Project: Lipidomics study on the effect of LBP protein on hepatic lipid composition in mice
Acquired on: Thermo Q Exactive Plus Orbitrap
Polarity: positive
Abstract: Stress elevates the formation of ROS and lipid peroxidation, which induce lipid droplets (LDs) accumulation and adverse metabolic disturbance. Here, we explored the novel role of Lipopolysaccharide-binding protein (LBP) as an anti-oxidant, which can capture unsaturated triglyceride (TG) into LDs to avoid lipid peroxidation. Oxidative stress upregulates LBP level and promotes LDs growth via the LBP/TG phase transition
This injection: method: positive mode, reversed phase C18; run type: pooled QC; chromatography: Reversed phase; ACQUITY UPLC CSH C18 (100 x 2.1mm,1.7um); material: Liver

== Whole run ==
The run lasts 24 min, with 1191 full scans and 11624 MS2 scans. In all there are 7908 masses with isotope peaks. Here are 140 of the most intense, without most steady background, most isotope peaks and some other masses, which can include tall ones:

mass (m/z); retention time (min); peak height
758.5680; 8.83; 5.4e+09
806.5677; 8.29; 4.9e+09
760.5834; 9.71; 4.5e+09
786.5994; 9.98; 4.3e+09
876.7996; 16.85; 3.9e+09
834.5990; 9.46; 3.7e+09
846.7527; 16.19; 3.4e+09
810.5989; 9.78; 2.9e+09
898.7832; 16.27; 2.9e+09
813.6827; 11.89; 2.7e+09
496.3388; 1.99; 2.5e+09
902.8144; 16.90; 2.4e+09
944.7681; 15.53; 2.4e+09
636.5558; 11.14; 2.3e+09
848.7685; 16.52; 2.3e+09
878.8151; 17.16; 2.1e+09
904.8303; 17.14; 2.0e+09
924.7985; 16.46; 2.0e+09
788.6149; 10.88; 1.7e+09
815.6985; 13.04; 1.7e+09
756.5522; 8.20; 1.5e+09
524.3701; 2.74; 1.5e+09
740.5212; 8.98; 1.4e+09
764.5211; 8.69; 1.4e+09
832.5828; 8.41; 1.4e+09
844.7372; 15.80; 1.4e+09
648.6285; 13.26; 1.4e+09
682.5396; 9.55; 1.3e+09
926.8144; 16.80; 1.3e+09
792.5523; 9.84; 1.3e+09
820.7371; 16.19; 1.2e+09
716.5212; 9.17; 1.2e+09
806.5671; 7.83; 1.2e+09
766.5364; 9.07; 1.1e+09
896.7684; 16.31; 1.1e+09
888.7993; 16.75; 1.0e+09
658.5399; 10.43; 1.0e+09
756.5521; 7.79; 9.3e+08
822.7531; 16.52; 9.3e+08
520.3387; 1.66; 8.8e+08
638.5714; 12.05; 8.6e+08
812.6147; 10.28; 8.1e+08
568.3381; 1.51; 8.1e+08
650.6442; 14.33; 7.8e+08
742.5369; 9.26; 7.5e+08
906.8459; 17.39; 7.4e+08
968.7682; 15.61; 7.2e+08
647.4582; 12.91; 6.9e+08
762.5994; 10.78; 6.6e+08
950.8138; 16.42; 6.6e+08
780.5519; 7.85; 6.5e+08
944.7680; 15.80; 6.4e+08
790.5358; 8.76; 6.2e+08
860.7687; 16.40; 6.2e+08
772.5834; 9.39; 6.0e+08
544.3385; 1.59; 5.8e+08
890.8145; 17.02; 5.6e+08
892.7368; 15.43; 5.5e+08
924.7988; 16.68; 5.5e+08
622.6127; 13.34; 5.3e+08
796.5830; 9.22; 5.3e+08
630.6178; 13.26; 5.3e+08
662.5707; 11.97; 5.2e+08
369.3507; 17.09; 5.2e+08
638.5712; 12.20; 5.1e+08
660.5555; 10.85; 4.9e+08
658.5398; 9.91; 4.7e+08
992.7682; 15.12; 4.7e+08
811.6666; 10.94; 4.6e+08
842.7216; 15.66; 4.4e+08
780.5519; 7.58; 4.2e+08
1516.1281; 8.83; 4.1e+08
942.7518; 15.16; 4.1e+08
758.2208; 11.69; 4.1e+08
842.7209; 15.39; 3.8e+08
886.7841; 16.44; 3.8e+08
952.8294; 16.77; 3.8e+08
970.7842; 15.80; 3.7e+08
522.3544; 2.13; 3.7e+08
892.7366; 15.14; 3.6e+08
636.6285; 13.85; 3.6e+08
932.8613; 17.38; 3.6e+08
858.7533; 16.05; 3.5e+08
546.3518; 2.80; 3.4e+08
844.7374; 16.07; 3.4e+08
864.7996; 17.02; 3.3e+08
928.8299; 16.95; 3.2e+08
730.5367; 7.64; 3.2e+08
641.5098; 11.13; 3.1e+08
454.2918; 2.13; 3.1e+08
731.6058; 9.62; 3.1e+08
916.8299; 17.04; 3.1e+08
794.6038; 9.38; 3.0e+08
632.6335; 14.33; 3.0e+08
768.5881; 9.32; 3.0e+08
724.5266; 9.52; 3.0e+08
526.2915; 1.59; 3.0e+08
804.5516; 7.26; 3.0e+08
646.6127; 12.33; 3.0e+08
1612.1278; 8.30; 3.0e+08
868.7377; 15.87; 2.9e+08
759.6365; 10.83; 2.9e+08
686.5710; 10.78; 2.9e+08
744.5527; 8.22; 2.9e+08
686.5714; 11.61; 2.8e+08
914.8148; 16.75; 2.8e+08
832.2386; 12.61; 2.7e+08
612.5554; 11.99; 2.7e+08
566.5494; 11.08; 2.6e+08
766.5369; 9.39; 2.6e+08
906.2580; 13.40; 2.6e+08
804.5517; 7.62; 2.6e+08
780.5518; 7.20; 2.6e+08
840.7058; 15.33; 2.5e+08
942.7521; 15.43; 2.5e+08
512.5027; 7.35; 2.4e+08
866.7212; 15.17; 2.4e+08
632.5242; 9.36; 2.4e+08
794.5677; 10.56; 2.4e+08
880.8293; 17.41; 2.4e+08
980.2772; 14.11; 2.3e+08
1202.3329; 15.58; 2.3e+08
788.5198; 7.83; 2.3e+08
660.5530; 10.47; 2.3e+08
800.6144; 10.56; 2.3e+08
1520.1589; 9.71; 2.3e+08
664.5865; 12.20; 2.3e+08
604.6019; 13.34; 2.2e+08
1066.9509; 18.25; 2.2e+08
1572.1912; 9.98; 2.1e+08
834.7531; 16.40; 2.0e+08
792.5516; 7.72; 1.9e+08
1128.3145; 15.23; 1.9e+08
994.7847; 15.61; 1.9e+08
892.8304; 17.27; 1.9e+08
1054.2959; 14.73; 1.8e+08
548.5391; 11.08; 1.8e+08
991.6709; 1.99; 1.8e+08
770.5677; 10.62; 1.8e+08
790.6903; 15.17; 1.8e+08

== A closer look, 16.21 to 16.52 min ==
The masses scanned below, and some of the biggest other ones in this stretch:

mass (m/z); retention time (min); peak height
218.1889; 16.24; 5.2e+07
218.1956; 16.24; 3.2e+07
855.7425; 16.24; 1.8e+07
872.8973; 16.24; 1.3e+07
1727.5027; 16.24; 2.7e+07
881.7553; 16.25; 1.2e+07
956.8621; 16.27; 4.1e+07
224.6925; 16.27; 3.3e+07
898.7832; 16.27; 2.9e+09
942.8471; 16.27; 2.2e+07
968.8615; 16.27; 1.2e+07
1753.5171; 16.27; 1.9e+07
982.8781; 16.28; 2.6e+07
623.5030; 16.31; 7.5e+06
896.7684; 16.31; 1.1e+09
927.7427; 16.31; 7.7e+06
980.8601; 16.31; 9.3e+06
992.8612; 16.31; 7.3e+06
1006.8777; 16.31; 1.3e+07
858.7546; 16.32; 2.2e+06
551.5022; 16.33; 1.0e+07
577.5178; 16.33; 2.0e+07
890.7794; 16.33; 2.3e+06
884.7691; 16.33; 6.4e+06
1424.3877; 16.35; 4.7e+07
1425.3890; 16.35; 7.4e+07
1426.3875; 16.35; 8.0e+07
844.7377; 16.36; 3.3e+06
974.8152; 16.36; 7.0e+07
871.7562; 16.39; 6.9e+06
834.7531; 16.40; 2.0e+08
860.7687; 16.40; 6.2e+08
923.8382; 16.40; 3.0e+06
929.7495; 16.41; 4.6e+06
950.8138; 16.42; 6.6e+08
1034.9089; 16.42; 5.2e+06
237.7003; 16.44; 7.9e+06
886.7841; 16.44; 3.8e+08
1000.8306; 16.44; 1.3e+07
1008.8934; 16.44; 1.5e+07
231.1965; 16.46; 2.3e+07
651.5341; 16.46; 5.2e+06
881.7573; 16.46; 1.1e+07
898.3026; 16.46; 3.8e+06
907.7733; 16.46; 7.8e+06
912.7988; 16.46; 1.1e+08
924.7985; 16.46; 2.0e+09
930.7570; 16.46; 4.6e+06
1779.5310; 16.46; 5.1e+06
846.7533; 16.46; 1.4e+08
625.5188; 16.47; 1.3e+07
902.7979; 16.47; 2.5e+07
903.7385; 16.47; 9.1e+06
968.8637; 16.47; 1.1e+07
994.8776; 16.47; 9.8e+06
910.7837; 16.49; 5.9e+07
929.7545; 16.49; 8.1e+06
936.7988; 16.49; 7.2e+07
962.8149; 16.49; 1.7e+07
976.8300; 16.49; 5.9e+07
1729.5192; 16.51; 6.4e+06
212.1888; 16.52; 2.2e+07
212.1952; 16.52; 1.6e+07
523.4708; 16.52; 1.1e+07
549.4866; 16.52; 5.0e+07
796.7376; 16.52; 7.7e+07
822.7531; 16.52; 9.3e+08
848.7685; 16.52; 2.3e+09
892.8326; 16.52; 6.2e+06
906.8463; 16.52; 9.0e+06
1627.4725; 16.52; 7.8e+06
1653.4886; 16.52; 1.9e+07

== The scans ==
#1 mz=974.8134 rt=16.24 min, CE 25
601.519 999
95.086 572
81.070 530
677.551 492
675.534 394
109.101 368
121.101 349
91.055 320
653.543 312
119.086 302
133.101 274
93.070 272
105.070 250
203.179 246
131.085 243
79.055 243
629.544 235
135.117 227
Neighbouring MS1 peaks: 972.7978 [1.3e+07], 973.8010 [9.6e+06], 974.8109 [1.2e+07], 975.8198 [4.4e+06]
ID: Level 3: TG 60:9 | C63H104O6 | [M+NH4]+. Sum composition; the individual chains are not resolved.
Peak formulas, by exact mass: 79.055: C6H7+; 81.070: C6H9+; 91.055: C7H7+; 93.070: C7H9+; 95.086: C7H11+; 105.070: C8H9+; 109.101: C8H13+; 119.086: C9H11+; 121.101: C9H13+; 131.085: C10H11+; 133.101: C10H13+; 135.117: C10H15+; 203.179: C15H23+; 601.519: C39H69O4+; 675.534: C45H71O4+; 677.551: C45H73O4+

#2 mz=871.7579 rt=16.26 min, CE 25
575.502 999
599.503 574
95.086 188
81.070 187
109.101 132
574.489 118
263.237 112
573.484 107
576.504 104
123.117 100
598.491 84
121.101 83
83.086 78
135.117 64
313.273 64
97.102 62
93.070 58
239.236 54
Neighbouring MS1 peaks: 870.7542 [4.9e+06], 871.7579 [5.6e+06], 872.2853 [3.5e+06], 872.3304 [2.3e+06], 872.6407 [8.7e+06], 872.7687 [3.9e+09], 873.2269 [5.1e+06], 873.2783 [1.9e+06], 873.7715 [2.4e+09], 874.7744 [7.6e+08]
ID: Tentative composition C55H100NO6+.

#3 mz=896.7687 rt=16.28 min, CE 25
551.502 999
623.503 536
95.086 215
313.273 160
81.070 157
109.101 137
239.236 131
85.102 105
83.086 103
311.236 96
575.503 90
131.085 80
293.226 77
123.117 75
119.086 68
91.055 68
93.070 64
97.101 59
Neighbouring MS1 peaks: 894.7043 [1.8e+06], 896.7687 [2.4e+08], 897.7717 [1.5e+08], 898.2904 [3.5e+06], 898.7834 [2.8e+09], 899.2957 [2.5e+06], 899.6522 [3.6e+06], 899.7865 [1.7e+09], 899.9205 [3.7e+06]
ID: triacylglycerol; TG 54:6; C57H98O6; [M+NH4]+. Only the total of carbons and double bonds is known.
Peak formulas, by exact mass: 81.070: C6H9+; 83.086: C6H11+; 85.102: C6H13+; 91.055: C7H7+; 93.070: C7H9+; 95.086: C7H11+; 97.101: C7H13+; 109.101: C8H13+; 119.086: C9H11+; 123.117: C9H15+; 131.085: C10H11+; 239.236: C16H31O+; 293.226: C22H29+; 313.273: C19H37O3+; 551.502: C35H67O4+; 575.503: C37H67O4+; 623.503: C41H67O4+

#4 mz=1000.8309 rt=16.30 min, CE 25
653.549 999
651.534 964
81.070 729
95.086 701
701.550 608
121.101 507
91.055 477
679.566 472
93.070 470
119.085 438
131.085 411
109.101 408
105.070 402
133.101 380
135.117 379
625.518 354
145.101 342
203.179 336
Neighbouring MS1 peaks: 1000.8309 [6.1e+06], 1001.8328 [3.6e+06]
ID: [M+NH4]+ of TG 62:10, C65H106O6 (rule-based lipid annotation).
Peak formulas, by exact mass: 81.070: C6H9+; 91.055: C7H7+; 93.070: C7H9+; 95.086: C7H11+; 105.070: C8H9+; 109.101: C8H13+; 119.085: C9H11+; 121.101: C9H13+; 131.085: C10H11+; 133.101: C10H13+; 135.117: C10H15+; 145.101: C11H13+; 203.179: C15H23+; 625.518: C41H69O4+; 651.534: C43H71O4+; 653.549: C43H73O4+; 679.566: C45H75O4+; 701.550: C47H73O4+

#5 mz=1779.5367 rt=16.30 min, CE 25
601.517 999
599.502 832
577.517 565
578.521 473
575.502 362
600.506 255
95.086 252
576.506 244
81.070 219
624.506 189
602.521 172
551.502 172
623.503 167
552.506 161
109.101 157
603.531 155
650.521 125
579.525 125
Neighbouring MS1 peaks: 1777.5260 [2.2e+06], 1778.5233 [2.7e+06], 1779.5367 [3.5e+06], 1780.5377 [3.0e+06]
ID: The ion is C114H204NO12+. Another ion of the same compound would help confirm this. Much of the strong signal is not assigned to this ion.

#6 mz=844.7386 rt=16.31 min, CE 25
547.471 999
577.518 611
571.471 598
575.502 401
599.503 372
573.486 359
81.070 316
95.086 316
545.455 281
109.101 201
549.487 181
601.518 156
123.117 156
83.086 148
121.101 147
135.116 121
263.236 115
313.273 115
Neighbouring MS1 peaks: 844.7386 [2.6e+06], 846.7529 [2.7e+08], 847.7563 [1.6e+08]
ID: Level 3: TG 50:4 | C53H94O6 | [M+NH4]+.
Peak formulas, by exact mass: 81.070: C6H9+; 83.086: C6H11+; 95.086: C7H11+; 109.101: C8H13+; 121.101: C9H13+; 123.117: C9H15+; 135.116: C10H15+; 545.455: C35H61O4+; 547.471: C35H63O4+; 549.487: C35H65O4+; 577.518: C37H69O4+; 599.503: C39H67O4+; 601.518: C39H69O4+

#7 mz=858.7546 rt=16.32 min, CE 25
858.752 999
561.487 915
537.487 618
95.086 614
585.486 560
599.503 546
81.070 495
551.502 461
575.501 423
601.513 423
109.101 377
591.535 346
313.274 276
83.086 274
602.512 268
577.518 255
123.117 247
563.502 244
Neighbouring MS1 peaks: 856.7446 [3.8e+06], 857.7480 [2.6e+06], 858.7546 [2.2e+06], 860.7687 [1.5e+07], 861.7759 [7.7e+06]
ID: triacylglycerol; TG 51:4; C54H96O6; [M+NH4]+. Sum composition; the individual chains are not resolved.
Peak formulas, by exact mass: 81.070: C6H9+; 83.086: C6H11+; 95.086: C7H11+; 109.101: C8H13+; 123.117: C9H15+; 313.274: C19H37O3+; 537.487: C34H65O4+; 551.502: C35H67O4+; 561.487: C36H65O4+; 563.502: C36H67O4+; 585.486: C38H65O4+; 591.535: C38H71O4+; 599.503: C39H67O4+; 858.752: C54H100NO6+ (precursor)

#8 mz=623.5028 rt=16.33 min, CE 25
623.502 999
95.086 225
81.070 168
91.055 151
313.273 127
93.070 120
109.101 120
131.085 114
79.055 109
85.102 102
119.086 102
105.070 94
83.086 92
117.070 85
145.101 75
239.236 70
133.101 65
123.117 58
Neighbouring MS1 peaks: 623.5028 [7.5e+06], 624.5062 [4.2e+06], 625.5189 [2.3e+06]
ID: C41H67O4+; most likely C41H68O5 as [M+H-H2O]+. No structure assigned. Likely class: Glycerolipids.
Peak formulas, by exact mass: 79.055: C6H7+; 81.070: C6H9+; 83.086: C6H11+; 85.102: C6H13+; 91.055: C7H7+; 93.070: C7H9+; 95.086: C7H11+; 105.070: C8H9+; 109.101: C8H13+; 117.070: C9H9+; 119.086: C9H11+; 123.117: C9H15+; 131.085: C10H11+; 133.101: C10H13+; 145.101: C11H13+; 239.236: C16H31O+; 623.502: C41H67O4+ (precursor)

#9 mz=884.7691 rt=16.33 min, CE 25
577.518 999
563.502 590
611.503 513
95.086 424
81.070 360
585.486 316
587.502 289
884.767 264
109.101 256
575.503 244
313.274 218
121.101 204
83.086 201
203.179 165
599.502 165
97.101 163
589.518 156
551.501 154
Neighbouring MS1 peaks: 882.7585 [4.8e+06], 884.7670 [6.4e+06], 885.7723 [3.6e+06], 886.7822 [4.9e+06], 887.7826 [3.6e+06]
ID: [M+NH4]+ of TG 53:5, C56H98O6 (rule-based lipid annotation). Sum composition; the individual chains are not resolved.
Peak formulas, by exact mass: 81.070: C6H9+; 83.086: C6H11+; 95.086: C7H11+; 97.101: C7H13+; 109.101: C8H13+; 121.101: C9H13+; 203.179: C15H23+; 313.274: C19H37O3+; 575.503: C37H67O4+; 585.486: C38H65O4+; 589.518: C38H69O4+; 611.503: C40H67O4+; 884.767: C56H102NO6+ (precursor)

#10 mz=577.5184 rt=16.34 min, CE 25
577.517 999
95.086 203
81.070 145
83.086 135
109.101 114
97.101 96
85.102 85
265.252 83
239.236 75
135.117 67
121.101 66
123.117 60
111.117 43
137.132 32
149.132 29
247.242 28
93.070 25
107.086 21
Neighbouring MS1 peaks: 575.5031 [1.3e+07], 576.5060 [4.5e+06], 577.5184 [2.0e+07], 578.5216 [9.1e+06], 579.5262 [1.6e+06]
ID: The ion is C37H69O4+. Likely class: Glycerolipids.
Peak formulas, by exact mass: 81.070: C6H9+; 83.086: C6H11+; 85.102: C6H13+; 93.070: C7H9+; 95.086: C7H11+; 97.101: C7H13+; 107.086: C8H11+; 109.101: C8H13+; 111.117: C8H15+; 121.101: C9H13+; 123.117: C9H15+; 135.117: C10H15+; 137.132: C10H17+; 149.132: C11H17+; 247.242: C18H31+; 265.252: C18H33O+; 577.517: C37H69O4+ (precursor)

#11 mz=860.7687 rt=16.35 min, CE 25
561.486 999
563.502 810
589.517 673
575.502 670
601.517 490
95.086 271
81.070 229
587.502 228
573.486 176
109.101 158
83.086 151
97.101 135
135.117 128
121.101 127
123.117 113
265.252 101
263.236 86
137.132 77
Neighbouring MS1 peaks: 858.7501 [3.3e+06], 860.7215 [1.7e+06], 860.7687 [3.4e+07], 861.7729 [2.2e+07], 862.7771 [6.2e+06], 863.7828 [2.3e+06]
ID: [M+NH4]+ of TG 51:3, C54H98O6 (rule-based lipid annotation). Sum composition; the individual chains are not resolved.
Peak formulas, by exact mass: 81.070: C6H9+; 83.086: C6H11+; 95.086: C7H11+; 97.101: C7H13+; 109.101: C8H13+; 121.101: C9H13+; 123.117: C9H15+; 135.117: C10H15+; 137.132: C10H17+

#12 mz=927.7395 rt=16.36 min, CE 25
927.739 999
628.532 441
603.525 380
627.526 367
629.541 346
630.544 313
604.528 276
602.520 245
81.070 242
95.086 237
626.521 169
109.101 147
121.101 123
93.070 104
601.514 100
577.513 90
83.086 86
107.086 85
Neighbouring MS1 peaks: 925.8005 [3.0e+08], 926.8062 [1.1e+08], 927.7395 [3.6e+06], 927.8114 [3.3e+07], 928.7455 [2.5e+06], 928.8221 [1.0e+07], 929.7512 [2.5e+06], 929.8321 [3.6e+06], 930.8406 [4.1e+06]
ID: Tentative composition C59H100NaO6+. A better scan would help confirm this. The spectrum may be mixed.

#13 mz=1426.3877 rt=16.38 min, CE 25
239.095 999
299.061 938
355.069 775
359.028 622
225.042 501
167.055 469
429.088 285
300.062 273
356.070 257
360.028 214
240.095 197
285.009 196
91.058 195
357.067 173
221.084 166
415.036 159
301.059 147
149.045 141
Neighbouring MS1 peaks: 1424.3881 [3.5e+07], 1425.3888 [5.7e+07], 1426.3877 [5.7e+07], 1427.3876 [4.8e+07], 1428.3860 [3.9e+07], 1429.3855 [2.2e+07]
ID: Likely siloxane background ion.

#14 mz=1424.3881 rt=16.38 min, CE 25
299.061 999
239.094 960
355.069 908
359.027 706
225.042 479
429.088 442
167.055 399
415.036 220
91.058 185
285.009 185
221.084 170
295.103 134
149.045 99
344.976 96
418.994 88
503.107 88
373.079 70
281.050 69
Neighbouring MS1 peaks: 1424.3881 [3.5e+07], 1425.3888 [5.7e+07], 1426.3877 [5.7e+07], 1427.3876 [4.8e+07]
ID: Likely siloxane background ion.

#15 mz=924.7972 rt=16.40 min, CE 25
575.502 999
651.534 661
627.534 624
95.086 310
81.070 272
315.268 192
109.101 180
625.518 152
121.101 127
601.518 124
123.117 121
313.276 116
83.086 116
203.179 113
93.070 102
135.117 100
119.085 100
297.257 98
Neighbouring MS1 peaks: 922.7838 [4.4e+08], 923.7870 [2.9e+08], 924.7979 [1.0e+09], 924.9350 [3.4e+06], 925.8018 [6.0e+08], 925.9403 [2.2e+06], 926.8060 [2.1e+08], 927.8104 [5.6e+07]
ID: Level 3: TG 56:6 | C59H102O6 | [M+NH4]+. Only the total of carbons and double bonds is known.
Peak formulas, by exact mass: 81.070: C6H9+; 83.086: C6H11+; 93.070: C7H9+; 95.086: C7H11+; 109.101: C8H13+; 119.085: C9H11+; 121.101: C9H13+; 123.117: C9H15+; 135.117: C10H15+; 203.179: C15H23+; 297.257: C22H33+; 313.276: C19H37O3+; 315.268: C22H35O+; 575.502: C37H67O4+; 601.518: C39H69O4+; 627.534: C41H71O4+; 651.534: C43H71O4+

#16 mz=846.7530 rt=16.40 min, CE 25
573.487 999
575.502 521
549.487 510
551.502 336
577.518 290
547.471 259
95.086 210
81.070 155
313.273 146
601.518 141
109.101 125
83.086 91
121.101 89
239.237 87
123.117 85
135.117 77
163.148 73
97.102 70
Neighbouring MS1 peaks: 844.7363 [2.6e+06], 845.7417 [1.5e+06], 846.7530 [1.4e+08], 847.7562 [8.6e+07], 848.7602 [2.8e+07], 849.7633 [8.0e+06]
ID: triacylglycerol; TG 50:3; C53H96O6; [M+NH4]+. Only the total of carbons and double bonds is known.
Peak formulas, by exact mass: 81.070: C6H9+; 83.086: C6H11+; 95.086: C7H11+; 97.102: C7H13+; 109.101: C8H13+; 121.101: C9H13+; 123.117: C9H15+; 135.117: C10H15+; 163.148: C12H19+; 239.237: C16H31O+; 547.471: C35H63O4+; 549.487: C35H65O4+; 551.502: C35H67O4+; 573.487: C37H65O4+; 575.502: C37H67O4+; 577.518: C37H69O4+; 601.518: C39H69O4+

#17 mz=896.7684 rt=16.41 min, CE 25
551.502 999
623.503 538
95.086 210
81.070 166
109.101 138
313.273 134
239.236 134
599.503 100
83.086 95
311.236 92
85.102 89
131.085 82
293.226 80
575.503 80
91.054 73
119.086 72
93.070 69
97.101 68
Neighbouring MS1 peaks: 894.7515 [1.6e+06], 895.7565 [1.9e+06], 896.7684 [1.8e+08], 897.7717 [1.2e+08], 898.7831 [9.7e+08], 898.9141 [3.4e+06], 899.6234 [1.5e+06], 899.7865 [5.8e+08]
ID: [M+NH4]+ of TG 54:6, C57H98O6 (rule-based lipid annotation). Only the total of carbons and double bonds is known.
Peak formulas, by exact mass: 81.070: C6H9+; 83.086: C6H11+; 85.102: C6H13+; 91.054: C7H7+; 93.070: C7H9+; 95.086: C7H11+; 97.101: C7H13+; 109.101: C8H13+; 119.086: C9H11+; 131.085: C10H11+; 293.226: C22H29+; 313.273: C19H37O3+; 551.502: C35H67O4+; 575.503: C37H67O4+; 599.503: C39H67O4+; 623.503: C41H67O4+

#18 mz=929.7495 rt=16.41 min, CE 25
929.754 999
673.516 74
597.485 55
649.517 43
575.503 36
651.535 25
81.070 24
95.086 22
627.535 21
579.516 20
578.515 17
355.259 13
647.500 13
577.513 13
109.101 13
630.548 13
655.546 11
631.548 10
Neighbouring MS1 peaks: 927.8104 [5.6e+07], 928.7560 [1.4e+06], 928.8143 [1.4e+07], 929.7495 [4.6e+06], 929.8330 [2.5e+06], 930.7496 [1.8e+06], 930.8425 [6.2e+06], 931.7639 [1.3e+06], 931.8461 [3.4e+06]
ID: Fragments with one fitting formula: 109.101 C8H13+, 95.086 C7H11+, 81.070 C6H9+. No formula scored well. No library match.

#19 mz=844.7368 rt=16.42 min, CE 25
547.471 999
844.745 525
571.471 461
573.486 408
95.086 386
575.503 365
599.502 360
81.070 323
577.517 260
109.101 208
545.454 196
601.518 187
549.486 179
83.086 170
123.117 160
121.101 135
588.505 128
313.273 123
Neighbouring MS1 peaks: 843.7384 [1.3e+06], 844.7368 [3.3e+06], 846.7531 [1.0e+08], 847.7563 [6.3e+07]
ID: Level 3: TG 50:4 | C53H94O6 | [M+NH4]+.
Peak formulas, by exact mass: 81.070: C6H9+; 83.086: C6H11+; 95.086: C7H11+; 109.101: C8H13+; 121.101: C9H13+; 123.117: C9H15+; 547.471: C35H63O4+; 575.503: C37H67O4+; 599.502: C39H67O4+; 601.518: C39H69O4+; 844.745: C53H98NO6+ (precursor)

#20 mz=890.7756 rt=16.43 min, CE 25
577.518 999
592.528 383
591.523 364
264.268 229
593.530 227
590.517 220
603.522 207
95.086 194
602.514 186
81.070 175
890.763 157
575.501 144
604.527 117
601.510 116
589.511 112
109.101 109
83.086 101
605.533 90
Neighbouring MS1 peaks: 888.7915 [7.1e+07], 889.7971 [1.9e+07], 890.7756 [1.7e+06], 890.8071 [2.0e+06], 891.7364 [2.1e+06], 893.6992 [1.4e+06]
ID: The ion is C55H104NO7+. Likely class: Glycerolipids. A better scan would help confirm this. The spectrum may be mixed.
Peak formulas, by exact mass: 81.070: C6H9+; 83.086: C6H11+; 95.086: C7H11+; 109.101: C8H13+; 264.268: C18H34N+; 590.517: C37H68NO4+; 601.510: C38H67NO4+•; 602.514: C38H68NO4+; 603.522: C35H71O7+

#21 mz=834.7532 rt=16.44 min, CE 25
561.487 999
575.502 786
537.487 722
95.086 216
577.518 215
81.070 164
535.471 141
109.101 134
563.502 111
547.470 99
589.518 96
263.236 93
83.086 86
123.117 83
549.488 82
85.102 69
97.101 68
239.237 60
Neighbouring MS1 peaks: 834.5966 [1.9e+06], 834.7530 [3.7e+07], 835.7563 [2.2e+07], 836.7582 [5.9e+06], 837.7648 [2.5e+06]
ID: Lipid: TG 49:2 (C52H96O6, [M+NH4]+). Sum composition; the individual chains are not resolved.
Peak formulas, by exact mass: 81.070: C6H9+; 83.086: C6H11+; 85.102: C6H13+; 95.086: C7H11+; 97.101: C7H13+; 109.101: C8H13+; 123.117: C9H15+; 239.237: C16H31O+; 263.236: C18H31O+; 537.487: C34H65O4+; 549.488: C35H65O4+; 561.487: C36H65O4+; 563.502: C36H67O4+; 575.502: C37H67O4+; 577.518: C37H69O4+

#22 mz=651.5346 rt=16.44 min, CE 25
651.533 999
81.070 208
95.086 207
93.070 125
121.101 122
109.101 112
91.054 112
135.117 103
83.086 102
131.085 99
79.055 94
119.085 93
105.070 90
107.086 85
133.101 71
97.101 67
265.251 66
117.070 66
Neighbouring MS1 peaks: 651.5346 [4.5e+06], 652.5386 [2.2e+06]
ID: Appears at about the same time as scan 4, whose fragments include this mass, so it may be a piece broken off in the ion source. Without that clue: C43H71O4+; most likely C43H72O5 as [M+H-H2O]+. No structure assigned. Likely class: Glycerolipids.
Peak formulas, by exact mass: 79.055: C6H7+; 81.070: C6H9+; 83.086: C6H11+; 91.054: C7H7+; 93.070: C7H9+; 95.086: C7H11+; 97.101: C7H13+; 105.070: C8H9+; 107.086: C8H11+; 109.101: C8H13+; 117.070: C9H9+; 119.085: C9H11+; 121.101: C9H13+; 131.085: C10H11+; 133.101: C10H13+; 135.117: C10H15+; 651.533: C43H71O4+ (precursor)

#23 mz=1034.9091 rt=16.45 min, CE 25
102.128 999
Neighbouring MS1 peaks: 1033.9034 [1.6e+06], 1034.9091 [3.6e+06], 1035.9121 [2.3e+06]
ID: Tentative composition C67H120NO6+. A better scan would help confirm this.

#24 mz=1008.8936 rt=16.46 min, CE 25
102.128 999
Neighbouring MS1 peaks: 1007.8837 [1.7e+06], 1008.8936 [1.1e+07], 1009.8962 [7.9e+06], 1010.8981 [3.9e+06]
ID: Tentative composition C65H118NO6+. Likely class: Glycerolipids. A better scan would help confirm this.

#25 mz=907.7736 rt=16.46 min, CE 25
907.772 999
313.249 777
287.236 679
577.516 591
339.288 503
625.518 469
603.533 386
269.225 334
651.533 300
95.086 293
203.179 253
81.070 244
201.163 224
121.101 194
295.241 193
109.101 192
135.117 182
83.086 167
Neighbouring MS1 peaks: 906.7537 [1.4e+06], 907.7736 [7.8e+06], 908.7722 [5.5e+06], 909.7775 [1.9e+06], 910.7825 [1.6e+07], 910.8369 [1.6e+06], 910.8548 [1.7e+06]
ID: Comes out with scan 15, and the two masses fit one molecule, C59H102O6, as [M+NH4]+ there and [M+H]+ here. The ion is then C59H103O6+.
Peak formulas, by exact mass: 81.070: C6H9+; 83.086: C6H11+; 95.086: C7H11+; 109.101: C8H13+; 121.101: C9H13+; 135.117: C10H15+; 201.163: C15H21+; 603.533: C39H71O4+; 625.518: C41H69O4+; 651.533: C43H71O4+; 907.772: C59H103O6+ (precursor)

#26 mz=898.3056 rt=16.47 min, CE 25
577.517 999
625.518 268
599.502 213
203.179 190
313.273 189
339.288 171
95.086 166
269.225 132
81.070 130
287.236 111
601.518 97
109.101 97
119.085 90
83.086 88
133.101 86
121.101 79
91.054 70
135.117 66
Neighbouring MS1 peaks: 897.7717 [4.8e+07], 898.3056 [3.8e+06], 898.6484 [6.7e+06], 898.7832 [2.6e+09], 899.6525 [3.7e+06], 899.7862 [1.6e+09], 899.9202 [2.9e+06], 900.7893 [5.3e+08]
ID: Fragments with one fitting formula: 135.117 C10H15+, 133.101 C10H13+, 121.101 C9H13+, 119.085 C9H11+, 109.101 C8H13+, 95.086 C7H11+, 91.054 C7H7+, 83.086 C6H11+, 81.070 C6H9+. No formula scored well. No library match. The spectrum may be mixed.

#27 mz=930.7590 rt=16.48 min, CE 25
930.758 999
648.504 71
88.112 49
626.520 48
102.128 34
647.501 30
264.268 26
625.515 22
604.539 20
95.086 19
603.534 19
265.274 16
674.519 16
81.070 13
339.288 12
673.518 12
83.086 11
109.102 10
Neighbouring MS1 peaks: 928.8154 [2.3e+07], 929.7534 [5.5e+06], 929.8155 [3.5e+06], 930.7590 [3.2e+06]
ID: Tentative composition C59H102NaO6+. The selected precursor is its M+1 isotope peak.

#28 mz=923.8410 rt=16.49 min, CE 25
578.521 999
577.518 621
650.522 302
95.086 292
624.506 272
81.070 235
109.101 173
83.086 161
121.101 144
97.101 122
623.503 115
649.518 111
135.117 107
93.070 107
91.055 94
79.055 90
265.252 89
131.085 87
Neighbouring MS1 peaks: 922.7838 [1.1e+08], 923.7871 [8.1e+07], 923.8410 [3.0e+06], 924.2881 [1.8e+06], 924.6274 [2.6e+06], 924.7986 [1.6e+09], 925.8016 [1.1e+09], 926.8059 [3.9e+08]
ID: Fragments with one fitting formula: 135.117 C10H15+, 131.085 C10H11+, 121.101 C9H13+, 109.101 C8H13+, 97.101 C7H13+, 95.086 C7H11+, 93.070 C7H9+, 91.055 C7H7+, 83.086 C6H11+, 81.070 C6H9+, 79.055 C6H7+. No formula scored well. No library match. The spectrum may be mixed.

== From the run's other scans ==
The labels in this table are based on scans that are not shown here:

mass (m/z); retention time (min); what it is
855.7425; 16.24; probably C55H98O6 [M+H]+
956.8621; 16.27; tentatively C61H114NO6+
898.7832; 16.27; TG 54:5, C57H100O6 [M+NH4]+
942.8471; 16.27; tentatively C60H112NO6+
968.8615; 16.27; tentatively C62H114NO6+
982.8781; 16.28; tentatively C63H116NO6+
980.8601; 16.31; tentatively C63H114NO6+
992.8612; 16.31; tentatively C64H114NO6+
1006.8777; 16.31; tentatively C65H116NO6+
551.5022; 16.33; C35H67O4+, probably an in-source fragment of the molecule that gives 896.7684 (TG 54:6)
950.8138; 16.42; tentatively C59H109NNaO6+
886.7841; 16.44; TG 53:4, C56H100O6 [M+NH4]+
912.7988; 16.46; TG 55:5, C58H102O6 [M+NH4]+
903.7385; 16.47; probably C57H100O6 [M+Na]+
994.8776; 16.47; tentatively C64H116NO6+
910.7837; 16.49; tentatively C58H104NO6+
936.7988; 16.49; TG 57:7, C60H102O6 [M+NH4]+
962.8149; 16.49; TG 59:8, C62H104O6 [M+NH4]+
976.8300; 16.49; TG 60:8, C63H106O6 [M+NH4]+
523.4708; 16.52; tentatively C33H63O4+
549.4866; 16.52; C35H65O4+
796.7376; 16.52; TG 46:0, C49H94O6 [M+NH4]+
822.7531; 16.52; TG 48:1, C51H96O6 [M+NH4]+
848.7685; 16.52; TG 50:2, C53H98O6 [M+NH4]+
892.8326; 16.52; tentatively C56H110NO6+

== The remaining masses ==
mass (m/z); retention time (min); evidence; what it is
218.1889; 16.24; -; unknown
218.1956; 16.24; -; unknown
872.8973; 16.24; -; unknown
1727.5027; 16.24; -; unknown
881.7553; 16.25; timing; probably [M+H]+ of the molecule that gives 898.7832 (TG 54:5)
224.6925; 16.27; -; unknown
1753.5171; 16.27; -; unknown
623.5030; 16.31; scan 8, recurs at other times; probably C41H68O5 [M+H-H2O]+ (perhaps background, or a peak's tail)
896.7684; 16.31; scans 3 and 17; TG 54:6, C57H98O6 [M+NH4]+
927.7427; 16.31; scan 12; tentatively C59H100NaO6+ (the spectrum may be mixed)
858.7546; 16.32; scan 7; TG 51:4, C54H96O6 [M+NH4]+
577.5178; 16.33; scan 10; C37H69O4+
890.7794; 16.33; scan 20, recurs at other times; probably C55H104NO7+ (the spectrum may be mixed) (perhaps background, or a peak's tail)
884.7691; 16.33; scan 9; TG 53:5, C56H98O6 [M+NH4]+
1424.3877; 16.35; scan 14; probably a siloxane background ion
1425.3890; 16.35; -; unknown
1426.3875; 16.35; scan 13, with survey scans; probably an isotope peak of 1425.3890
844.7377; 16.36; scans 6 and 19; TG 50:4, C53H94O6 [M+NH4]+
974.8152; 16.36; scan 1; TG 60:9, C63H104O6 [M+NH4]+
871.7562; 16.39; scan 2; perhaps an isotope peak of C55H100NO6+
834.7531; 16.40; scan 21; TG 49:2, C52H96O6 [M+NH4]+
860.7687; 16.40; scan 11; TG 51:3, C54H98O6 [M+NH4]+
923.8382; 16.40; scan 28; unknown
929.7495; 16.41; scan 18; unknown
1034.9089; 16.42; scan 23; tentatively C67H120NO6+
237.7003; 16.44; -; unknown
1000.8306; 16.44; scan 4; TG 62:10, C65H106O6 [M+NH4]+
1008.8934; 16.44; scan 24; tentatively C65H118NO6+
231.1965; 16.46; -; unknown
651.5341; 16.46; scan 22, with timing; C43H71O4+, probably an in-source fragment of the molecule that gives 924.7985 (TG 56:6)
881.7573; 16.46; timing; probably [M+H]+ of the molecule that gives 903.7385 (C57H100O6)
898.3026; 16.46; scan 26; unknown
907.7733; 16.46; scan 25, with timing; probably [M+H]+ of the molecule that gives 924.7985 (TG 56:6)
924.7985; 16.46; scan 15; TG 56:6, C59H102O6 [M+NH4]+
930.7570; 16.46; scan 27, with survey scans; probably an isotope peak of 929.7545
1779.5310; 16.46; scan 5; probably C114H204NO12+ (the spectrum may be mixed)
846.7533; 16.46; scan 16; TG 50:3, C53H96O6 [M+NH4]+
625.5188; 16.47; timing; probably an in-source fragment of the molecule that gives 1000.8306 (TG 62:10)
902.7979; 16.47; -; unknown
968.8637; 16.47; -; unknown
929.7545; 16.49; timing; probably [M+Na]+ of the molecule that gives 924.7985 (TG 56:6)
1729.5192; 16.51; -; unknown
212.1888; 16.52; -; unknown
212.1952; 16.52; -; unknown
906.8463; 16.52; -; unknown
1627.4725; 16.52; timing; probably [2M+NH4]+ of the molecule that gives 822.7531 (TG 48:1)
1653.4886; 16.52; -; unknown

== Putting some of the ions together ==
- At 16.27 min, 2 masses probably come from one molecule, TG 54:5 (C57H100O6): 898.7832 [M+NH4]+ and 881.7553 [M+H]+.
- At 16.31 min, 2 masses probably come from one molecule, TG 54:6 (C57H98O6): 896.7684 [M+NH4]+ and 551.5022 fragment.
- At 16.44 min, 2 masses probably come from one molecule, TG 62:10 (C65H106O6): 1000.8306 [M+NH4]+ and 625.5188 fragment.
- At 16.46 min, 4 masses probably come from one molecule, TG 56:6 (C59H102O6): 924.7985 [M+NH4]+, 907.7733 [M+H]+, 929.7545 [M+Na]+ and 651.5341 fragment.
- At 16.47 min, 2 masses probably come from one molecule, C57H100O6: 903.7385 [M+Na]+ and 881.7573 [M+H]+.
- At 16.52 min, 2 masses probably come from one molecule, TG 48:1 (C51H96O6): 822.7531 [M+NH4]+ and 1627.4725 [2M+NH4]+.